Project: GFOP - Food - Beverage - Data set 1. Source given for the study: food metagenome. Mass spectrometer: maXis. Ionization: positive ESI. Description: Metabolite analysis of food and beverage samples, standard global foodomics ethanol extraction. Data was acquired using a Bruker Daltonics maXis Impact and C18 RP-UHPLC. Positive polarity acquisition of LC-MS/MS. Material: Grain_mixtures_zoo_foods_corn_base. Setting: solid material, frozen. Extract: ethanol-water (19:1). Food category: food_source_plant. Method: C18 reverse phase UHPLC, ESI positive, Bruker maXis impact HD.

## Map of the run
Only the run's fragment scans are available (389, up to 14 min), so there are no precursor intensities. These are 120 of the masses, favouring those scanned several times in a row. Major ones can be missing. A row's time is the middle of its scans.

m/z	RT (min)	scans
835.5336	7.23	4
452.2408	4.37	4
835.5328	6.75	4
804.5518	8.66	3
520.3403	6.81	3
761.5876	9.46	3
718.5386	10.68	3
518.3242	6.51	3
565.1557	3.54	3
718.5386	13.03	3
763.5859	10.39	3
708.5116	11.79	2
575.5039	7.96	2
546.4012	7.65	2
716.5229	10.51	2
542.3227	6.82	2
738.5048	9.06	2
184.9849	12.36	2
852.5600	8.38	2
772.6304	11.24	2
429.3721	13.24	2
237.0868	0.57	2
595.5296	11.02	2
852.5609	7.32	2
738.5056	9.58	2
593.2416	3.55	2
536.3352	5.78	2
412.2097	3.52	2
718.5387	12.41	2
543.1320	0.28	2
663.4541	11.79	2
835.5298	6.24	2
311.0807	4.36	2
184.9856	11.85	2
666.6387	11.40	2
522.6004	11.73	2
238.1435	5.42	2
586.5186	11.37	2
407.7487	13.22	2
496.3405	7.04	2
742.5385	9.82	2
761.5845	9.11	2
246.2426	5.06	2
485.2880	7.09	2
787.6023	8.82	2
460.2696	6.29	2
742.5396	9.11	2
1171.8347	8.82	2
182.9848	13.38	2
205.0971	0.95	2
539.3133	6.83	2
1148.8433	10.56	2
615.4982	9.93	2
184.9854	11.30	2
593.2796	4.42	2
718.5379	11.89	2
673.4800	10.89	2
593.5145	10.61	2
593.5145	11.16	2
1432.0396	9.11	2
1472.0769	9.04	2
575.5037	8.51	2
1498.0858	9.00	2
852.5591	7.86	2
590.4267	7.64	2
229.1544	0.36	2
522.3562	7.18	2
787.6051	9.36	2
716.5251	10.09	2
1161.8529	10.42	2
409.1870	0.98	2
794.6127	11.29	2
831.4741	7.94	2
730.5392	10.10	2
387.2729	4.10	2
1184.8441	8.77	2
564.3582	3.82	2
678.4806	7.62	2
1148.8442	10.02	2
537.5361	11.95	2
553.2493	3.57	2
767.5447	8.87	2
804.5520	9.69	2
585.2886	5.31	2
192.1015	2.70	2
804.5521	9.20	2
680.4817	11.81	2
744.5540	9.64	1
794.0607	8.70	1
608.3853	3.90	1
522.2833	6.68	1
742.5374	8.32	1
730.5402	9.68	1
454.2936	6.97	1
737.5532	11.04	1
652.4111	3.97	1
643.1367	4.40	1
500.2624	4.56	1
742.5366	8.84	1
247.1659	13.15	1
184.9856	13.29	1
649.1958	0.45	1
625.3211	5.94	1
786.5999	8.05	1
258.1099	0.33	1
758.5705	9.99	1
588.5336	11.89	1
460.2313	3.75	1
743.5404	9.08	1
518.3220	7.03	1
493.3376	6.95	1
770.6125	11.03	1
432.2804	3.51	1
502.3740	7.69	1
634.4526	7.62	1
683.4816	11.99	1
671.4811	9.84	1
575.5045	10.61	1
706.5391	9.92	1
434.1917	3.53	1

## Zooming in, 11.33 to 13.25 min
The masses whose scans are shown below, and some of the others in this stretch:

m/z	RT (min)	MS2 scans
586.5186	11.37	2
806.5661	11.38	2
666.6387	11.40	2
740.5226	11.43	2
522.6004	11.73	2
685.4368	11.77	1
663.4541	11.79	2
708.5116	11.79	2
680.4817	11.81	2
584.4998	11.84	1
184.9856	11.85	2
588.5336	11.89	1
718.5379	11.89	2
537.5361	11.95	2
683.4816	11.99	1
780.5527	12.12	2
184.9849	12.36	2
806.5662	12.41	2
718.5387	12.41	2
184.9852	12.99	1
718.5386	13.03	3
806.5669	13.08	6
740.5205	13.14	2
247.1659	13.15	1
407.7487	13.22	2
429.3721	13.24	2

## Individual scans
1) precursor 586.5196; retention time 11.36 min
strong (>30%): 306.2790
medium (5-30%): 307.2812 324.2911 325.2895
C38H68NO3+; most likely C38H67NO3 as [M+H]+. No structure assigned. Estimated probability 0.89. Class: Fatty Acyls.
Peak assignments: 306.2790 = C20H36NO+; 324.2911 = C20H38NO2+; 325.2895 = C24H37+
Candidates for C38H67NO3 [M+H]+, with the chance of each: 17% CCCCCC=CCC=CCCCCCCCC(=O)NCCOC(=O)CCCCCCCC=CCC=CCCCCC (in silico); 14% CCCCCC=CCC=CCCCCCCCC(=O)N(CCO)C(=O)CCCCCCCC=CCC=CCCCCC; 69% not listed

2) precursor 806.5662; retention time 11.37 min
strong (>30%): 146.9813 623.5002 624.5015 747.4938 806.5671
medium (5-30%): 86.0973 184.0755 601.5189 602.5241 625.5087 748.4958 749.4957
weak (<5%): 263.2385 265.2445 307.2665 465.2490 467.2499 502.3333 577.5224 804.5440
Best ion formula, uncertain: C44H82NNaO8P+. Estimated probability 0.74.
Peak assignments: 86.0973 = C5H12N+; 146.9813 = C2H5NaO4P+; 747.4938 = C41H73NaO8P+ (C3H9N lost); 806.5671 = C44H82NNaO8P+ precursor

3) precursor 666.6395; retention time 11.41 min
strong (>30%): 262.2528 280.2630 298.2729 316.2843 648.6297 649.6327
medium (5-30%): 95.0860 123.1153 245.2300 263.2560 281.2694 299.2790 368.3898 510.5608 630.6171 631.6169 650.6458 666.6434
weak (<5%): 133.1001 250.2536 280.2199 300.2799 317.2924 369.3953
Tentatively the lipid Cer 42:1;O3 (C42H83NO4, [M+H]+). Estimated probability 0.53.
Peak assignments: 95.0860 = C7H11+; 262.2528 = C18H32N+; 280.2630 = C18H34NO+; 298.2729 = C18H36NO2+; 316.2843 = C18H38NO3+; 368.3898 = C24H50NO+; 510.5608 = C34H72NO+; 630.6171 = C42H80NO2+ (2 H2O lost); 648.6297 = C42H82NO3+ (H2O lost); 666.6434 = C42H84NO4+ precursor

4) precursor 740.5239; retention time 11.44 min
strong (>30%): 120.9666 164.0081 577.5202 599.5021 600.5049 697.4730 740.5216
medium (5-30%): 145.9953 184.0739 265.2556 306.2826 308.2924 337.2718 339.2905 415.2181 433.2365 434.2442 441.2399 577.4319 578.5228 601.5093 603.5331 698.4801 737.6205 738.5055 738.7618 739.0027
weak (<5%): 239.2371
Best ion formula, uncertain: C39H76NNaO8P+. Estimated probability 0.81. Class: Glycerophospholipids.
Peak assignments: 164.0081 = C2H8NNaO4P+; 239.2371 = C16H31O+; 339.2905 = C21H39O3+; 433.2365 = C21H38O7P+; 441.2399 = C21H39NaO6P+; 577.4319 = C33H63NaO4P+; 577.5202 = C37H69O4+; 599.5021 = C37H68NaO4+; 600.5049 = C33H72NNaO4P+; 603.5331 = C37H72NaO4+; 697.4730 = C37H71NaO8P+ (C2H5N lost); 740.5216 = C39H76NNaO8P+ precursor

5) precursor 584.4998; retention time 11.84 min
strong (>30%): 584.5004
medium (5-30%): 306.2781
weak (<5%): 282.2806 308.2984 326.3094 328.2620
Best ion formula, uncertain: C36H67NNaO3+. Another ion of the same compound would help confirm this. Estimated probability 0.72.
Peak assignments: 282.2806 = C18H36NO+; 328.2620 = C20H35NNaO+; 584.5004 = C36H67NNaO3+ precursor

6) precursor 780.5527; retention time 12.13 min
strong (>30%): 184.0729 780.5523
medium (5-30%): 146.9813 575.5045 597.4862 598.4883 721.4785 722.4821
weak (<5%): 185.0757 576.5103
Best ion formula, uncertain: C42H80NNaO8P+. Estimated probability 0.62.
Peak assignments: 146.9813 = C2H5NaO4P+; 575.5045 = C37H67O4+; 721.4785 = C39H71NaO8P+ (C3H9N lost); 780.5523 = C42H80NNaO8P+ precursor

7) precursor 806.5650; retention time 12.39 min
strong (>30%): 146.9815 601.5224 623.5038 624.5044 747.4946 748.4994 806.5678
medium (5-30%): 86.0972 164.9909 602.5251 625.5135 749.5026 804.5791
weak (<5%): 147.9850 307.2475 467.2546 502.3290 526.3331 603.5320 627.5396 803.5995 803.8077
Best ion formula, uncertain: C44H82NNaO8P+. Estimated probability 0.74. Class: Glycerophospholipids.
Peak assignments: 86.0972 = C5H12N+; 146.9815 = C2H5NaO4P+; 164.9909 = C2H7NaO5P+; 624.5044 = C35H72NNaO4P+; 747.4946 = C41H73NaO8P+ (C3H9N lost); 748.4994 = C41H74NaO8P+•; 806.5678 = C44H82NNaO8P+ precursor

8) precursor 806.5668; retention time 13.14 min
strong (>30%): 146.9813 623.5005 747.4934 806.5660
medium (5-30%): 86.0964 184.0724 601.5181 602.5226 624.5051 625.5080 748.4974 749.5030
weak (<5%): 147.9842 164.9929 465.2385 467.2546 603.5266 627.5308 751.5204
Best ion formula, uncertain: C44H82NNaO8P+. Estimated probability 0.74. Class: Glycerophospholipids.
Peak assignments: 86.0964 = C5H12N+; 146.9813 = C2H5NaO4P+; 164.9929 = C2H7NaO5P+; 465.2385 = C23H39NaO6P+; 747.4934 = C41H73NaO8P+ (C3H9N lost); 806.5660 = C44H82NNaO8P+ precursor

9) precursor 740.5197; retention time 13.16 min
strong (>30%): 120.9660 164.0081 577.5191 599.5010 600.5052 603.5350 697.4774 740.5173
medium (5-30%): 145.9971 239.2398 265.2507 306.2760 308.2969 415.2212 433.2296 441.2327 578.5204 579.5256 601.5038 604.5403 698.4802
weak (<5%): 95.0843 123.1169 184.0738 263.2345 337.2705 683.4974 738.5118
The ion is C41H75NO8P+. Estimated probability 0.94. Class: Glycerophospholipids. This scan alone may not settle the call.
Peak assignments: 265.2507 = C18H33O+; 415.2212 = C21H36O6P+; 577.5191 = C37H69O4+; 599.5010 = C39H67O4+; 603.5350 = C39H71O4+; 683.4974 = C39H72O7P+ (C2H3NO lost); 697.4774 = C39H70O8P+ (C2H5N lost)

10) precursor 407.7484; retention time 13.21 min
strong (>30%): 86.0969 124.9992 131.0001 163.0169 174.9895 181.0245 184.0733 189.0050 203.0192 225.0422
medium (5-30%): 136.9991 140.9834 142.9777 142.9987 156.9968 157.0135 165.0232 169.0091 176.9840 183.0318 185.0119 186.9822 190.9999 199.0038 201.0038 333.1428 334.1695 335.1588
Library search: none. Formula: undetermined. Low-mass fragments fit 86.0969 C5H12N+.

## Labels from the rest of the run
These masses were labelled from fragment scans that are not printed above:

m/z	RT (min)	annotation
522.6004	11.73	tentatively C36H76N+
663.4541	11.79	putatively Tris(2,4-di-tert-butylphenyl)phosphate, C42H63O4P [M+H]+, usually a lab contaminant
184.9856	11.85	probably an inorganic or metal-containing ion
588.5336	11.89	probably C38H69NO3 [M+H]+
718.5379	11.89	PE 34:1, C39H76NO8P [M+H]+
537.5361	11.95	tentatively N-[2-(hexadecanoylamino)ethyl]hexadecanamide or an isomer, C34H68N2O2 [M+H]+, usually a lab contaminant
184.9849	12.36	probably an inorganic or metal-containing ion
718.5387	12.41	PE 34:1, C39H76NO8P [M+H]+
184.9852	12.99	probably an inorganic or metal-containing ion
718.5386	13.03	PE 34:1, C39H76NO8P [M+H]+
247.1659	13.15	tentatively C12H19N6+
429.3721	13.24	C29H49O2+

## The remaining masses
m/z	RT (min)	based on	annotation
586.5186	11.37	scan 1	probably C38H67NO3 [M+H]+
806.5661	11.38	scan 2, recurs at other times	tentatively C44H82NNaO8P+ (perhaps background, or a peak's tail)
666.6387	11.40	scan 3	tentatively Cer 42:1;O3, C42H83NO4 [M+H]+
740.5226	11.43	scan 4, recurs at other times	tentatively C39H76NNaO8P+ (perhaps background, or a peak's tail)
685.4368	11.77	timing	probably [M+Na]+ of the molecule that gives 663.4541 (putatively Tris(2,4-di-tert-butylphenyl)phosphate), usually a lab contaminant
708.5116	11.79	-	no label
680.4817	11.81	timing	probably [M+NH4]+ of the molecule that gives 663.4541 (putatively Tris(2,4-di-tert-butylphenyl)phosphate), usually a lab contaminant
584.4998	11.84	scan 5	tentatively C36H67NNaO3+
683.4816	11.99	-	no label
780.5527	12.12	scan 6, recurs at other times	tentatively C42H80NNaO8P+ (perhaps background, or a peak's tail)
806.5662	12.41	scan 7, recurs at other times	tentatively C44H82NNaO8P+ (perhaps background, or a peak's tail)
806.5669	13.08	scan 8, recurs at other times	tentatively C44H82NNaO8P+ (perhaps background, or a peak's tail)
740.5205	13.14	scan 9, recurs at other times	probably C41H75NO8P+ (perhaps background, or a peak's tail)
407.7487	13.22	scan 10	no label

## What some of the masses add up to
- At 11.79 min, 3 masses probably come from one molecule, putatively Tris(2,4-di-tert-butylphenyl)phosphate (C42H63O4P), usually a lab contaminant: 663.4541 [M+H]+, 685.4368 [M+Na]+ and 680.4817 [M+NH4]+.